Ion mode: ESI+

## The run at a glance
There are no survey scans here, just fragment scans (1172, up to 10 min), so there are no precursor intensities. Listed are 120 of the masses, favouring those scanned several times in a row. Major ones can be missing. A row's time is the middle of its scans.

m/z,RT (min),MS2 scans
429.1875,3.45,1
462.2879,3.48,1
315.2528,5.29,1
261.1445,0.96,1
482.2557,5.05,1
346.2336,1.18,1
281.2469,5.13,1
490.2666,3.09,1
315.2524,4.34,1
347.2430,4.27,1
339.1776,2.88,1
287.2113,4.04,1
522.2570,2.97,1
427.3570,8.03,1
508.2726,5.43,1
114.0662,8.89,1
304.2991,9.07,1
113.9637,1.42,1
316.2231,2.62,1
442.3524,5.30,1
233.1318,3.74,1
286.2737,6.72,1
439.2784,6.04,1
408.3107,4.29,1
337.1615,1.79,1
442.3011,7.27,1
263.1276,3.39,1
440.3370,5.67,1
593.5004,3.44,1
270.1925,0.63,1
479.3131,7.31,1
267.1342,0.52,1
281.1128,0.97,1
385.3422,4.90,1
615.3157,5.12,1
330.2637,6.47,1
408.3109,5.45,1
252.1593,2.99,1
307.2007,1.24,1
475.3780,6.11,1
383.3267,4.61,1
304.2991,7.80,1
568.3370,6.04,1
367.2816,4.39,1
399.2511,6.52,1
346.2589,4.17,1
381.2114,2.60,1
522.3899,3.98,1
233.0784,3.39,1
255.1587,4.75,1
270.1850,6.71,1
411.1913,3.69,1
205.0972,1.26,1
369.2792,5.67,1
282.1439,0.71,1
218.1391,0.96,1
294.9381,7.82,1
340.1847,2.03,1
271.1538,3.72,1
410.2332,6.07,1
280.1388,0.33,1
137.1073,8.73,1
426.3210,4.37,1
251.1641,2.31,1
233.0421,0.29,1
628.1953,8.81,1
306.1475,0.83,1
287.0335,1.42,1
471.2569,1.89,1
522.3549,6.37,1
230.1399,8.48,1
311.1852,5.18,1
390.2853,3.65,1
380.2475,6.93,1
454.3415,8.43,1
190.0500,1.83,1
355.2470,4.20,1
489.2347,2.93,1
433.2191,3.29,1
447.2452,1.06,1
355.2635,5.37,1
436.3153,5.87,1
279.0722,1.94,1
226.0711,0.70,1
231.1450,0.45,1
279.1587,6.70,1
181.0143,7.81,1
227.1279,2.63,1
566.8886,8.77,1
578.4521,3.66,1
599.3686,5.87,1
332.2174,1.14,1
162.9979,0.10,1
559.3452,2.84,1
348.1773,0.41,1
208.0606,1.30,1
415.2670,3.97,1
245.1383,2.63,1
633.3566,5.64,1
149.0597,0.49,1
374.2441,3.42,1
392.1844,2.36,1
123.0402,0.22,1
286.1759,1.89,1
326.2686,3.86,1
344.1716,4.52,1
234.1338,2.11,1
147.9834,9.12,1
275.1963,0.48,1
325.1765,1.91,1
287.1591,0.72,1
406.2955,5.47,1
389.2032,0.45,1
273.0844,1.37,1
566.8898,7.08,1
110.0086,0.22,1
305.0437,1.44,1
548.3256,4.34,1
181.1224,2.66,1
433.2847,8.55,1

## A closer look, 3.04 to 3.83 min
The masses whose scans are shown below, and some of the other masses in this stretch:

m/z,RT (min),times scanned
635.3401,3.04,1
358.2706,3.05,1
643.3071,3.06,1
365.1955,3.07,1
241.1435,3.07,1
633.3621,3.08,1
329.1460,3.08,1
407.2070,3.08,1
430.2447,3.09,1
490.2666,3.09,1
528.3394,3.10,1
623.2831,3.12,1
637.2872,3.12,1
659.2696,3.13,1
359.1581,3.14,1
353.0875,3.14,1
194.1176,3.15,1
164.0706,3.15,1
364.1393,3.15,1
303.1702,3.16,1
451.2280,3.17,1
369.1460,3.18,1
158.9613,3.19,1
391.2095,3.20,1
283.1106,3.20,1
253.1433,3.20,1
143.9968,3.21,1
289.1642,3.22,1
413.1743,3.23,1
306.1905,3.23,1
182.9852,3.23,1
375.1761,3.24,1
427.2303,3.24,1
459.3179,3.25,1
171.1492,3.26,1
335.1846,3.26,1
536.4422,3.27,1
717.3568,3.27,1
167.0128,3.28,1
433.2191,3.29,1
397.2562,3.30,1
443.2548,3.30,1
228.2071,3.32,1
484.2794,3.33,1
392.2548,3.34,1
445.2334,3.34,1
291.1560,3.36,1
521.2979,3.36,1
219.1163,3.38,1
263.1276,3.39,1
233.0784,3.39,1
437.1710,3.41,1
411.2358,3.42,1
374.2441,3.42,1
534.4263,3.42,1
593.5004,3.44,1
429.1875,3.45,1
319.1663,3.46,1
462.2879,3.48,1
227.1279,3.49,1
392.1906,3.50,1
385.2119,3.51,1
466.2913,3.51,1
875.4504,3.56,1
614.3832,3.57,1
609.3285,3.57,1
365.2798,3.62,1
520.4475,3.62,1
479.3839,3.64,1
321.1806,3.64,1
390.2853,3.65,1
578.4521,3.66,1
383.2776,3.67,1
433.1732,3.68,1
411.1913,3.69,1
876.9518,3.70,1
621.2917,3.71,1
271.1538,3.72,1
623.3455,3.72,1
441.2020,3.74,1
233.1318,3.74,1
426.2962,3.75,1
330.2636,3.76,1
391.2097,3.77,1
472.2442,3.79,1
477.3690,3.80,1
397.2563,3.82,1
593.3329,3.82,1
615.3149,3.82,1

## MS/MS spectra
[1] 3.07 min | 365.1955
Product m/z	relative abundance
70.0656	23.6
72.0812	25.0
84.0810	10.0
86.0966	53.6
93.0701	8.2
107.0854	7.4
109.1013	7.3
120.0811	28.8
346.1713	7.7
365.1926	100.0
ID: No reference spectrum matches. No formula scored well. Small ions: 120.0811 C8H10N+, 109.1013 C8H13+, 107.0854 C8H11+, 93.0701 C7H9+, 86.0966 C5H12N+, 84.0810 C5H10N+, 72.0812 C4H10N+, 70.0656 C4H8N+. Possible markers: 120.0811 (phenylalanine immonium), 86.0966 (leucine or isoleucine immonium), 84.0810 (lysine or pipecolate immonium).

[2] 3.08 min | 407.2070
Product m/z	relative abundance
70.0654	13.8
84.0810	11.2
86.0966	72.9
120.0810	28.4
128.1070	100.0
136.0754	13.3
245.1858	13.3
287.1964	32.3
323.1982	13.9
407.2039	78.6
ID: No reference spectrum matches. No formula scored well. Small ions: 120.0810 C8H10N+, 86.0966 C5H12N+, 84.0810 C5H10N+, 70.0654 C4H8N+. Possible markers: 120.0810 (phenylalanine immonium), 86.0966 (leucine or isoleucine immonium).

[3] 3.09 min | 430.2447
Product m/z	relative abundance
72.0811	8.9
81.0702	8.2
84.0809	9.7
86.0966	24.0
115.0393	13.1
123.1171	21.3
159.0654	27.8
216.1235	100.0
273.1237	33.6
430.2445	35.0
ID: Tentatively COC(=O)CCC(=O)OCCN1C(C)(C)CC(OC(=O)CCC(=O)OC)CC1(C)C (C21H35NO8, [M+H]+). This scan alone may not settle the call.
Structure candidates for C21H35NO8 [M+H]+, most likely first:
0.69 COC(=O)CCC(=O)OCCN1C(C)(C)CC(OC(=O)CCC(=O)OC)CC1(C)C
0.31 other
Peak assignments:
72.0811 C4H10N+
81.0702 C6H9+
84.0809 C5H10N+
86.0966 C5H12N+
115.0393 C5H7O3+
123.1171 C9H15+
159.0654 C7H11O4+
216.1235 C10H18NO4+
430.2445 precursor

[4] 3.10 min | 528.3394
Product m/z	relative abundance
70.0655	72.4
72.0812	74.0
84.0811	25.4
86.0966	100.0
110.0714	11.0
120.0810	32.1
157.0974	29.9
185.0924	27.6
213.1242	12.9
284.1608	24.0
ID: Best ion formula, uncertain: C25H46N5O7+.
Peak assignments:
70.0655 C4H8N+
72.0812 C4H10N+
84.0811 C5H10N+
86.0966 C5H12N+
110.0714 C5H8N3+
120.0810 C8H10N+
157.0974 C7H13N2O2+
185.0924 C8H13N2O3+
213.1242 C10H17N2O3+
284.1608 C13H22N3O4+

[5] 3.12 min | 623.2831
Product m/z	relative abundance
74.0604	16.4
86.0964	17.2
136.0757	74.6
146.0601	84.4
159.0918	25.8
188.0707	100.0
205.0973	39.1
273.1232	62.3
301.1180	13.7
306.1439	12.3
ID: Best ion formula, uncertain: C31H39N6O8+.
Peak assignments:
74.0604 C3H8NO+
86.0964 C5H12N+
136.0757 C8H10NO+
146.0601 C9H8NO+
159.0918 C10H11N2+
188.0707 C11H10NO2+
205.0973 C11H13N2O2+
273.1232 C15H17N2O3+
301.1180 C16H17N2O4+

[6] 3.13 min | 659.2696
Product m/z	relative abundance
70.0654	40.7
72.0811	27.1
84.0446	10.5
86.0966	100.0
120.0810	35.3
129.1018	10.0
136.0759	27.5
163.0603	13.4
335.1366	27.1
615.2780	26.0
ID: C33H40N4NaO9+; most likely C33H40N4O9 as [M+Na]+. No structure assigned. Likely class: Tetrapyrroles and derivatives. Another ion of the same compound would help confirm this.
Peak assignments:
70.0654 C4H8N+
72.0811 C4H10N+
84.0446 C4H6NO+
86.0966 C5H12N+
120.0810 C8H10N+
129.1018 C6H13N2O+
136.0759 C8H10NO+
163.0603 C6H11O5+
615.2780 C32H40N4NaO7+ loss of CO2

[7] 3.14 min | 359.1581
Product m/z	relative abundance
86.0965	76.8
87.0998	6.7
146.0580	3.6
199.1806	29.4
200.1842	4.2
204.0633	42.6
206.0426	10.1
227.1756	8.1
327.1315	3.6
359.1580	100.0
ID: C17H24N2NaO5+; most likely C17H24N2O5 as [M+Na]+. No structure assigned.
Peak assignments:
86.0965 C5H12N+
146.0580 C7H9NNaO+
204.0633 C9H11NNaO3+ loss of C8H13NO2
206.0426 C8H9NNaO4+ loss of C9H15NO
327.1315 C16H20N2NaO4+ loss of CH4O
359.1580 precursor

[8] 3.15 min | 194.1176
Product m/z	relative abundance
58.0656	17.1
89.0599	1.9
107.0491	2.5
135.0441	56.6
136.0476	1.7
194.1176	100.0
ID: Tentatively (4-carboxyphenyl)methyl-trimethylazanium, C[N+](C)(C)Cc1ccc(C(=O)O)cc1 (C11H16NO2, [M]+).
Structure candidates for C11H16NO2 [M]+, most likely first:
0.58 (4-carboxyphenyl)methyl-trimethylazanium, C[N+](C)(C)Cc1ccc(C(=O)O)cc1
0.06 (3-carboxyphenyl)methyl-trimethylazanium, C[N+](C)(C)Cc1cccc(C(=O)O)c1
0.36 other
Peak assignments:
58.0656 C3H8N+ loss of C8H8O2
107.0491 C7H7O+ loss of C4H9NO
135.0441 C8H7O2+ loss of C3H9N
194.1176 precursor

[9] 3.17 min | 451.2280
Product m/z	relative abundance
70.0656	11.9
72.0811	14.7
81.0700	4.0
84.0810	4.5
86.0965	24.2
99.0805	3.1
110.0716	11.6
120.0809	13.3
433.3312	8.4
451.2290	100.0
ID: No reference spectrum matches. No formula scored well. Small ions: 120.0809 C8H10N+, 99.0805 C6H11O+, 86.0965 C5H12N+, 84.0810 C5H10N+, 81.0700 C6H9+, 72.0811 C4H10N+, 70.0656 C4H8N+. Possible markers: 120.0809 (phenylalanine immonium), 86.0965 (leucine or isoleucine immonium), 84.0810 (lysine or pipecolate immonium).

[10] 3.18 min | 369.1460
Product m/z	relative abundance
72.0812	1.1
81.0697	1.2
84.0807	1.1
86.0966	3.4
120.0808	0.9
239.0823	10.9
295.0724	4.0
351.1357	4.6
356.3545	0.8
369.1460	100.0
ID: Best ion formula, uncertain: C21H17N6O+. This scan alone may not settle the call.

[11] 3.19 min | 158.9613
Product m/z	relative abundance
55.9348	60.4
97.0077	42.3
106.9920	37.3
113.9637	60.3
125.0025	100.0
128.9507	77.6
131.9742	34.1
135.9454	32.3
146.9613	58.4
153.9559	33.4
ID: Likely salt cluster ion.

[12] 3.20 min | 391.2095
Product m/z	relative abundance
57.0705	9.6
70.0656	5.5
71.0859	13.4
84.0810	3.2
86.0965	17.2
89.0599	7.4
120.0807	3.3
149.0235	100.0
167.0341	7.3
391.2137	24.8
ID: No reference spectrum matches. No formula scored well. Small ions: 89.0599 C4H9O2+, 86.0965 C5H12N+, 71.0859 C5H11+, 70.0656 C4H8N+, 57.0705 C4H9+. Possible markers: 86.0965 (leucine or isoleucine immonium).

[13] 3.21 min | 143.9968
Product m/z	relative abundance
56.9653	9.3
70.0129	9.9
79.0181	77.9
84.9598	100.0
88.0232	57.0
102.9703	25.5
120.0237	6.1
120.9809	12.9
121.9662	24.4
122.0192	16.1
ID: Likely inorganic or metal-containing ion. This scan alone may not settle the call.

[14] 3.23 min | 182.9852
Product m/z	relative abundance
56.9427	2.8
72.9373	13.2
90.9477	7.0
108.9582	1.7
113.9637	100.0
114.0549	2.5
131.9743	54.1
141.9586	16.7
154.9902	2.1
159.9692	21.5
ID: Likely inorganic or metal-containing ion.

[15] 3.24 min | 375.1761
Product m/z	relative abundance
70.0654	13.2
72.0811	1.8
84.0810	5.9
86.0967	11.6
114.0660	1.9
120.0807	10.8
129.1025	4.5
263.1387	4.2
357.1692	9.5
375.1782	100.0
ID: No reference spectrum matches. Tentative formulas, best first: C16H27N2O8+ 0.83. If right, neutral C16H26N2O8, [M+H]+. Under C16H27N2O8+: fragments: 263.1387 C14H19N2O3+, 129.1025 C6H13N2O+, 120.0807 C8H10N+, 86.0967 C5H12N+, 84.0810 C5H10N+, 72.0811 C4H10N+, 70.0654 C4H8N+.

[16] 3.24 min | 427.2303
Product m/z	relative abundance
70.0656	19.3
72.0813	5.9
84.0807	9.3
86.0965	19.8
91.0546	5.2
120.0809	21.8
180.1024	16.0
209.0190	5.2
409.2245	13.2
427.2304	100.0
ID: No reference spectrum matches. No formula scored well. Small ions: 120.0809 C8H10N+, 91.0546 C7H7+, 86.0965 C5H12N+, 84.0807 C5H10N+, 72.0813 C4H10N+, 70.0656 C4H8N+. Possible markers: 120.0809 (phenylalanine immonium), 91.0546 (benzyl or tropylium), 86.0965 (leucine or isoleucine immonium).

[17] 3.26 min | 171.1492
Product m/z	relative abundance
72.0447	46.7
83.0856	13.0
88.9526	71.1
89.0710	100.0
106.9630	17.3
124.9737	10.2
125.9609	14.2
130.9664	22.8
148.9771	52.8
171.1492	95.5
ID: C9H19N2O+; most likely C9H18N2O as [M+H]+. No structure assigned.

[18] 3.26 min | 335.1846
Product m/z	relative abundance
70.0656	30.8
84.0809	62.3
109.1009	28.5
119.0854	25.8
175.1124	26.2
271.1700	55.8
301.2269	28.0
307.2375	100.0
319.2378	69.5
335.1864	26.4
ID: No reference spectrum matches. No formula scored well. Neutral losses: CH2O2 + H2O to 271.1700. Small ions: 119.0854 C9H11+, 109.1009 C8H13+, 84.0809 C5H10N+, 70.0656 C4H8N+. Possible markers: 84.0809 (lysine or pipecolate immonium), 70.0656 (proline immonium).

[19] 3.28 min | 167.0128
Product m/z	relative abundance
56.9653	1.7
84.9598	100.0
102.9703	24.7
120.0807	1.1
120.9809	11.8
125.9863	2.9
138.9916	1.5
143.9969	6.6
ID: Likely inorganic or metal-containing ion.

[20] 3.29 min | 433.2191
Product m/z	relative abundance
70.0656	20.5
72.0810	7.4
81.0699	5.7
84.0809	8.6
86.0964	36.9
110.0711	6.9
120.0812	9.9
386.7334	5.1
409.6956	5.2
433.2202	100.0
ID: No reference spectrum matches. Tentative formulas, best first: C20H29N6O5+ 0.18. Small ions: 120.0812 C8H10N+, 110.0711 C5H8N3+, 86.0964 C5H12N+, 84.0809 C5H10N+, 81.0699 C6H9+, 72.0810 C4H10N+, 70.0656 C4H8N+. Possible markers: 120.0812 (phenylalanine immonium), 110.0711 (histidine immonium), 86.0964 (leucine or isoleucine immonium).

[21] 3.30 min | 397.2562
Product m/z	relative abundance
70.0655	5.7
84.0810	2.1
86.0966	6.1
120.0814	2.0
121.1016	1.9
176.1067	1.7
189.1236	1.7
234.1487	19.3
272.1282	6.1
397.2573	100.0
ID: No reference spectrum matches. No formula scored well. Small ions: 121.1016 C9H13+, 120.0814 C8H10N+, 86.0966 C5H12N+, 84.0810 C5H10N+, 70.0655 C4H8N+. Possible markers: 86.0966 (leucine or isoleucine immonium), 70.0655 (proline immonium).

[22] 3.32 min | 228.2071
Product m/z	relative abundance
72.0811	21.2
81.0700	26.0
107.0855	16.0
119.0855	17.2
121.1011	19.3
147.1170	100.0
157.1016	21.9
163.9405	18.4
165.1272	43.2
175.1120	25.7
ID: Best ion formula, uncertain: C12H26N3O+. This scan alone may not settle the call.

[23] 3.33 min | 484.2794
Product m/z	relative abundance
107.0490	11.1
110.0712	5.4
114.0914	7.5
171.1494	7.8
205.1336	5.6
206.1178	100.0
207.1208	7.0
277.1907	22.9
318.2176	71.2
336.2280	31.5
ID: Tentatively CC(=O)NCCCCN(CCCNC(=O)CCc1ccc(O)cc1)C(=O)CCc1ccc(O)cc1 (C27H37N3O5, [M+H]+). Likely class: Phenols.
Structure candidates for C27H37N3O5 [M+H]+, most likely first:
0.66 CC(=O)NCCCCN(CCCNC(=O)CCc1ccc(O)cc1)C(=O)CCc1ccc(O)cc1
0.34 other
Peak assignments:
107.0490 C7H7O+
110.0712 C5H8N3+
114.0914 C6H12NO+
171.1494 C9H19N2O+
205.1336 C12H17N2O+
206.1178 C12H16NO2+
277.1907 C16H25N2O2+
318.2176 C18H28N3O2+ loss of C9H10O3
336.2280 C18H30N3O3+ loss of C9H8O2

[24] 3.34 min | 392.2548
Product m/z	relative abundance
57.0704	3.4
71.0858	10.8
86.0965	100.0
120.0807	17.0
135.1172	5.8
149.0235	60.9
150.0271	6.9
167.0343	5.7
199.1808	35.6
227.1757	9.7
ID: Tentatively Leu-Leu-Phe, CC(C)CC(N)C(=O)NC(CC(C)C)C(=O)NC(Cc1ccccc1)C(=O)O or a related isomer (C21H33N3O4, [M+H]+). Likely class: Polypeptides.
Structure candidates for C21H33N3O4 [M+H]+, most likely first:
0.23 Leu-Leu-Phe, CC(C)CC(N)C(=O)NC(CC(C)C)C(=O)NC(Cc1ccccc1)C(=O)O
0.10 Leu-Ile-Phe, CCC(C)C(NC(=O)C(N)CC(C)C)C(=O)NC(Cc1ccccc1)C(=O)O
0.06 Ile-Leu-Phe, CCC(C)C(N)C(=O)NC(CC(C)C)C(=O)NC(Cc1ccccc1)C(=O)O
0.06 Ile-Ile-Phe, CCC(C)C(N)C(=O)NC(C(=O)NC(Cc1ccccc1)C(=O)O)C(C)CC
0.55 other
Peak assignments:
71.0858 C5H11+
86.0965 C5H12N+
120.0807 C8H10N+
135.1172 C10H15+
149.0235 C8H5O3+
167.0343 C8H7O4+
199.1808 C11H23N2O+ loss of C10H11NO3
227.1757 C12H23N2O2+ loss of C9H11NO2

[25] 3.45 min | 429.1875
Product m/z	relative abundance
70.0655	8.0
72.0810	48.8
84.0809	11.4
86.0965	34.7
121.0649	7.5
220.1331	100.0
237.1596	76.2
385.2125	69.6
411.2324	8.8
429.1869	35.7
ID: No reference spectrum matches. No formula scored well. Small ions: 121.0649 C8H9O+, 86.0965 C5H12N+, 84.0809 C5H10N+, 72.0810 C4H10N+, 70.0655 C4H8N+. Possible markers: 86.0965 (leucine or isoleucine immonium).

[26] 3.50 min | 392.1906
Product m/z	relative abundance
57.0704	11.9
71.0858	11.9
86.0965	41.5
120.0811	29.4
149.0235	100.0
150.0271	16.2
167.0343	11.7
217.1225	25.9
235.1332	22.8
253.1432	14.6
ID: Best ion formula, uncertain: C17H30NO9+.
Peak assignments:
57.0704 C4H9+
71.0858 C5H11+
149.0235 C8H5O3+
167.0343 C8H7O4+
217.1225 C14H17O2+
235.1332 C14H19O3+
253.1432 C14H21O4+ loss of C3H9NO5

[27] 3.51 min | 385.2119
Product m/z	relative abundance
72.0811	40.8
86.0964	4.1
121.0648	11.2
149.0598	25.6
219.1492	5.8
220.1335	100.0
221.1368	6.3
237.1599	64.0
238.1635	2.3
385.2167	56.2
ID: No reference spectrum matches. Tentative formulas, best first: C22H29N2O4+ 0.90. If right, neutral C22H28N2O4, [M+H]+. Under C22H29N2O4+: assigned product ions: 237.1599 C13H21N2O2+, 220.1335 C13H18NO2+, 219.1492 C13H19N2O+, 149.0598 C9H9O2+, 121.0648 C8H9O+, 86.0964 C5H12N+, 72.0811 C4H10N+.

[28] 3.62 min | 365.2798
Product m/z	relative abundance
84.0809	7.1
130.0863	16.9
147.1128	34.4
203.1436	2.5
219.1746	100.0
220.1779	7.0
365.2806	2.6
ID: C21H37N2O3+; most likely C21H36N2O3 as [M+H]+. No structure assigned. Likely class: Carboxylic acids and derivatives.
Structure candidates for C21H36N2O3 [M+H]+, most likely first:
0.20 CC(C)(C)c1cc(CNCCCCC(N)C(=O)O)cc(C(C)(C)C)c1O (in silico)
0.80 other
Peak assignments:
84.0809 C5H10N+
130.0863 C6H12NO2+
147.1128 C6H15N2O2+
219.1746 C15H23O+ loss of C6H14N2O2
365.2806 precursor

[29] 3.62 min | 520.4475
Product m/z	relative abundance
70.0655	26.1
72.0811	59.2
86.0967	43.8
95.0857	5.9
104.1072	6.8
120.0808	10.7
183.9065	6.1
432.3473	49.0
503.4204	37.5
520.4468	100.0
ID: The ion is C31H58N3O3+.
Peak assignments:
70.0655 C4H8N+
72.0811 C4H10N+
86.0967 C5H12N+
95.0857 C7H11+
104.1072 C5H14NO+
120.0808 C8H10N+
432.3473 C27H46NO3+ loss of C4H12N2
503.4204 C31H55N2O3+ loss of NH3
520.4468 precursor

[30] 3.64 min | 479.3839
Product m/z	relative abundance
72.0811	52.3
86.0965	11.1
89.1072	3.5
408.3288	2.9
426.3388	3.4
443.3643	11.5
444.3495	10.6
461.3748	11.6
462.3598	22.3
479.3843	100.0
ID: C28H51N2O4+; most likely C28H50N2O4 as [M+H]+. No structure assigned. Likely class: Steroids and steroid derivatives.
Structure candidates for C28H50N2O4 [M+H]+, most likely first:
0.17 CC(CCC(=O)NCCCCN)C1CCC2C3C(O)C(O)C4CC(O)CCC4(C)C3CCC12C (in silico)
0.04 Putrescine-CA, CC(CCC(=O)NCCCCN)C1CCC2C3C(O)CC4CC(O)CCC4(C)C3CC(O)C12C
0.79 other
Peak assignments:
72.0811 C4H10N+
86.0965 C5H12N+
89.1072 C4H13N2+
426.3388 C28H44NO2+ loss of 2 H2O + NH3
443.3643 C28H47N2O2+ loss of 2 H2O
444.3495 C28H46NO3+ loss of H2O + NH3
461.3748 C28H49N2O3+ loss of H2O
462.3598 C28H48NO4+ loss of NH3
479.3843 precursor

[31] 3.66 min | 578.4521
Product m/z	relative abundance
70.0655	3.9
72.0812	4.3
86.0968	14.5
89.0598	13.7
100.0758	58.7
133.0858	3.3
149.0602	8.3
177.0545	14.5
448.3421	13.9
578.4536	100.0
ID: C33H60N3O5+; most likely C33H59N3O5 as [M+H]+. No structure assigned.
Structure candidates for C33H59N3O5 [M+H]+, most likely first:
0.41 CC(=O)NCCCCNCCCNC(=O)CCC(C)C1CCC2C3C(O)C(O)C4CC(O)CCC4(C)C3CCC12C
0.04 CC(=O)NCCCNCCCCNC(=O)CCC(C)C1CCC2C3C(O)CC4CC(O)CCC4(C)C3CC(O)C12C (in silico)
0.04 N-acetyl-spermidine-CA, CC(=O)NCCCCNCCCNC(=O)CCC(C)C1CCC2C3C(O)CC4CC(O)CCC4(C)C3CC(O)C12C
0.51 other
Peak assignments:
70.0655 C4H8N+
72.0812 C4H10N+
86.0968 C5H12N+
100.0758 C5H10NO+
149.0602 C9H9O2+
177.0545 C10H9O3+
448.3421 C27H46NO4+ loss of C6H14N2O
578.4536 precursor

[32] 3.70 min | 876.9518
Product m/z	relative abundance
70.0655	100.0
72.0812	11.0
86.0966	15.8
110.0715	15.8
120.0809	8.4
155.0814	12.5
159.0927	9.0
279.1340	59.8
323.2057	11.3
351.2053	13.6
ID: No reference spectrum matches. No formula scored well. Small ions: 120.0809 C8H10N+, 86.0966 C5H12N+, 72.0812 C4H10N+, 70.0655 C4H8N+. Possible markers: 86.0966 (leucine or isoleucine immonium), 70.0655 (proline immonium).

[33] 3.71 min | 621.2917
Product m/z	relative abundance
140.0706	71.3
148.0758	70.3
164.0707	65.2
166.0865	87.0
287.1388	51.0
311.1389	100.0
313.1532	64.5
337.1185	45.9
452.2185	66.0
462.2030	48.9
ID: C33H41N4O8+; most likely C33H40N4O8 as [M+H]+. No structure assigned. Likely class: Tetrapyrroles and derivatives.
Peak assignments:
140.0706 C7H10NO2+
148.0758 C9H10NO+
164.0707 C9H10NO2+
166.0865 C9H12NO2+
287.1388 C16H19N2O3+
311.1389 C18H19N2O3+
313.1532 C15H23NO6+•
337.1185 C19H17N2O4+
452.2185 C25H30N3O5+ loss of C8H11NO3
462.2030 C26H28N3O5+ loss of C7H13NO3

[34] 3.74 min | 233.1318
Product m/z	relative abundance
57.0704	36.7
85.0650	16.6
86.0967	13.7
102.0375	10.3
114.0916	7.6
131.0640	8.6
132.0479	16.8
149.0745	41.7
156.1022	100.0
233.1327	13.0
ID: The ion is C10H21N2O2S+. Likely class: Carboxylic acids and derivatives.
Peak assignments:
57.0704 C4H9+ loss of C6H12N2O2S
85.0650 C5H9O+ loss of C5H12N2OS
86.0967 C5H12N+ loss of C5H9NO2S
102.0375 C4H8NS+ loss of C6H13NO2
114.0916 C6H12NO+ loss of C4H9NOS
131.0640 C5H11N2S+ loss of C5H10O2
132.0479 C5H10NOS+ loss of C5H11NO
149.0745 C5H13N2OS+ loss of C5H8O
156.1022 C8H14NO2+ loss of C2H7NS
233.1327 precursor

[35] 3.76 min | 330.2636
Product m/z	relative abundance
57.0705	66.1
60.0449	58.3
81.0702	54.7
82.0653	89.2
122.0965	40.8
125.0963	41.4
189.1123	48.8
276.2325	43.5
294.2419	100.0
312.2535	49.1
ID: C18H36NO4+; most likely C18H35NO4 as [M+H]+. No structure assigned.
Peak assignments:
57.0705 C4H9+
60.0449 C2H6NO+
81.0702 C6H9+
82.0653 C5H8N+
122.0965 C8H12N+
125.0963 C8H13O+
189.1123 C9H17O4+ loss of C9H19N
276.2325 C18H30NO+ loss of 3 H2O
294.2419 C18H32NO2+ loss of 2 H2O
312.2535 C18H34NO3+ loss of H2O

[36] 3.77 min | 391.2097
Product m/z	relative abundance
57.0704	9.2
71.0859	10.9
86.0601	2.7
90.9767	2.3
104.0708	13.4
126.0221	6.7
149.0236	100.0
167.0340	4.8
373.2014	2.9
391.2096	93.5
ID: C20H32NaO6+; most likely C20H32O6 as [M+Na]+. No structure assigned.
Peak assignments:
57.0704 C4H9+
71.0859 C5H11+
149.0236 C8H5O3+
167.0340 C8H7O4+
391.2096 precursor

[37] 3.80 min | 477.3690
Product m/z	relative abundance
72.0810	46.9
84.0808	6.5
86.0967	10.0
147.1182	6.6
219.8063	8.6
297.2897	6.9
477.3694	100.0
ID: C28H49N2O4+; most likely C28H48N2O4 as [M+H]+. No structure assigned. This scan alone may not settle the call.
Peak assignments:
72.0810 C4H10N+
84.0808 C5H10N+
86.0967 C5H12N+
297.2897 C18H37N2O+ loss of C10H12O3
477.3694 precursor

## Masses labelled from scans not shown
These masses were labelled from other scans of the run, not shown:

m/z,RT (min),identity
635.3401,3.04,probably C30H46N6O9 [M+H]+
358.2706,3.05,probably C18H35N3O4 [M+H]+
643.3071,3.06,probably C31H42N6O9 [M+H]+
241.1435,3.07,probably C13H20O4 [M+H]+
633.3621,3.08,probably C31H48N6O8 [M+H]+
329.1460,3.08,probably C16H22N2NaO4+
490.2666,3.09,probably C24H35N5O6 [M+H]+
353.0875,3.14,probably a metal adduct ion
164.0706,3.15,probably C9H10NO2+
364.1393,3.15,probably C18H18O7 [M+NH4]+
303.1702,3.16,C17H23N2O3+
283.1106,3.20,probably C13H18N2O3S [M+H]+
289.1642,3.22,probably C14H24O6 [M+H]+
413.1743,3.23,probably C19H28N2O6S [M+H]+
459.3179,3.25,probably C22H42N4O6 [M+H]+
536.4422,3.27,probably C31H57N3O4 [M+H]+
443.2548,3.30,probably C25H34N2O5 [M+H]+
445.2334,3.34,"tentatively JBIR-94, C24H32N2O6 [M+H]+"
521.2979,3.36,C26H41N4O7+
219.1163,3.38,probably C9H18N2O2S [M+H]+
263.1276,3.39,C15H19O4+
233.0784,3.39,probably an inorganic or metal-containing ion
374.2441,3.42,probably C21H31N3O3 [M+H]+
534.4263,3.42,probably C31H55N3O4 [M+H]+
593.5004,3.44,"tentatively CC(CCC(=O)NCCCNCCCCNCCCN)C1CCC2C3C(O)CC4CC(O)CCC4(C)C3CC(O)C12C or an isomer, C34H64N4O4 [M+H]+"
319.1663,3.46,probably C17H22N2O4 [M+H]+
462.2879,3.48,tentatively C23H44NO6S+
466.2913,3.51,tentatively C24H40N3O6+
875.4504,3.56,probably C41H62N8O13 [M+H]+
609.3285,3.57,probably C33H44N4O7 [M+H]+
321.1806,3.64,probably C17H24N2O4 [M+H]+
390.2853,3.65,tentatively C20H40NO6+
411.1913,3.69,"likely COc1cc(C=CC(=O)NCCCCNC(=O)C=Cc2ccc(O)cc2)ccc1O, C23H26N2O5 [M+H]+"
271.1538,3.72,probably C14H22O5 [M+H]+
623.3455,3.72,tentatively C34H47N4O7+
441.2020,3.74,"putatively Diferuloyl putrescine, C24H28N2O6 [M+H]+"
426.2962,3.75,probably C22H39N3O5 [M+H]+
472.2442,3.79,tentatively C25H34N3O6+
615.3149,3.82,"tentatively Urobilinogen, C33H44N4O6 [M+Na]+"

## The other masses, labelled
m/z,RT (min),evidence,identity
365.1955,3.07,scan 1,unassigned
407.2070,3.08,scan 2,unassigned
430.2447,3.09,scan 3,"tentatively COC(=O)CCC(=O)OCCN1C(C)(C)CC(OC(=O)CCC(=O)OC)CC1(C)C, C21H35NO8 [M+H]+, usually a lab contaminant"
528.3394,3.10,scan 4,tentatively C25H46N5O7+
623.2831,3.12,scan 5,tentatively C31H39N6O8+
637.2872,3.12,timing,probably [M+H]+ of the molecule that gives 659.2696 (C33H40N4O9)
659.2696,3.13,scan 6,probably C33H40N4O9 [M+Na]+
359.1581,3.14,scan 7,probably C17H24N2O5 [M+Na]+
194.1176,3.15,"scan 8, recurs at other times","tentatively (4-carboxyphenyl)methyl-trimethylazanium, C11H16NO2 [M]+, usually a lab contaminant (perhaps background, or a peak's tail)"
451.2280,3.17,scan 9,unassigned
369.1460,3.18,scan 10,tentatively C21H17N6O+
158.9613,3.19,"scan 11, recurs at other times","probably a salt cluster ion (perhaps background, or a peak's tail)"
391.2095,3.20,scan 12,unassigned
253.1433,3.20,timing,probably [M+H-2H2O]+ of the molecule that gives 289.1642 (C14H24O6)
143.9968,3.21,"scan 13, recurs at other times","probably an inorganic or metal-containing ion (perhaps background, or a peak's tail)"
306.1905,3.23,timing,probably [M+NH4]+ of the molecule that gives 289.1642 (C14H24O6)
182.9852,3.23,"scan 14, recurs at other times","probably an inorganic or metal-containing ion (perhaps background, or a peak's tail)"
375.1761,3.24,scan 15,unassigned
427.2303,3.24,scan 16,unassigned
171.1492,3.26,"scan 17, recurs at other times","probably C9H18N2O [M+H]+ (perhaps background, or a peak's tail)"
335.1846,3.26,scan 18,unassigned
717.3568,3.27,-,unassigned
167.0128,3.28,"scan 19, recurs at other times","probably an inorganic or metal-containing ion (perhaps background, or a peak's tail)"
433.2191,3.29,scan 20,unassigned
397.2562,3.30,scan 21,unassigned
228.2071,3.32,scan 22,tentatively C12H26N3O+
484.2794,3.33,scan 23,"tentatively CC(=O)NCCCCN(CCCNC(=O)CCc1ccc(O)cc1)C(=O)CCc1ccc(O)cc1, C27H37N3O5 [M+H]+"
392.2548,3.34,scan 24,"tentatively Leu-Leu-Phe or an isomer, C21H33N3O4 [M+H]+"
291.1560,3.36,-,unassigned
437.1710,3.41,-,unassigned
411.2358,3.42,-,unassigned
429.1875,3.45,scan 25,unassigned
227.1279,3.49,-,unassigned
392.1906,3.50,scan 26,tentatively C17H30NO9+
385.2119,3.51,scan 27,unassigned
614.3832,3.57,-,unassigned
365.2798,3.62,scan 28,probably C21H36N2O3 [M+H]+
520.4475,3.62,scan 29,C31H58N3O3+
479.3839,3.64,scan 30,probably C28H50N2O4 [M+H]+
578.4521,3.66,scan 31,probably C33H59N3O5 [M+H]+
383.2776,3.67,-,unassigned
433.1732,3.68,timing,probably [M+Na]+ of the molecule that gives 411.1913 (C23H26N2O5)
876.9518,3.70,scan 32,unassigned
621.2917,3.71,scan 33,probably C33H40N4O8 [M+H]+
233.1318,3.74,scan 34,C10H21N2O2S+
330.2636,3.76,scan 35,probably C18H35NO4 [M+H]+
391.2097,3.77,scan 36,probably C20H32O6 [M+Na]+
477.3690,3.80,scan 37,probably C28H48N2O4 [M+H]+
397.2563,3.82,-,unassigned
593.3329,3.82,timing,probably [M+H]+ of the molecule that gives 615.3149 (tentatively Urobilinogen)

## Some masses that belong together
- At 3.13 min, 2 masses probably come from one molecule, C33H40N4O9: 659.2696 [M+Na]+ and 637.2872 [M+H]+.
- At 3.22 min, 3 masses probably come from one molecule, C14H24O6: 289.1642 [M+H]+, 306.1905 [M+NH4]+ and 253.1433 [M+H-2H2O]+.
- At 3.69 min, 2 masses probably come from one molecule, likely COc1cc(C=CC(=O)NCCCCNC(=O)C=Cc2ccc(O)cc2)ccc1O (C23H26N2O5): 411.1913 [M+H]+ and 433.1732 [M+Na]+.
- At 3.82 min, 2 masses probably come from one molecule, tentatively Urobilinogen (C33H44N4O6): 615.3149 [M+Na]+ and 593.3329 [M+H]+.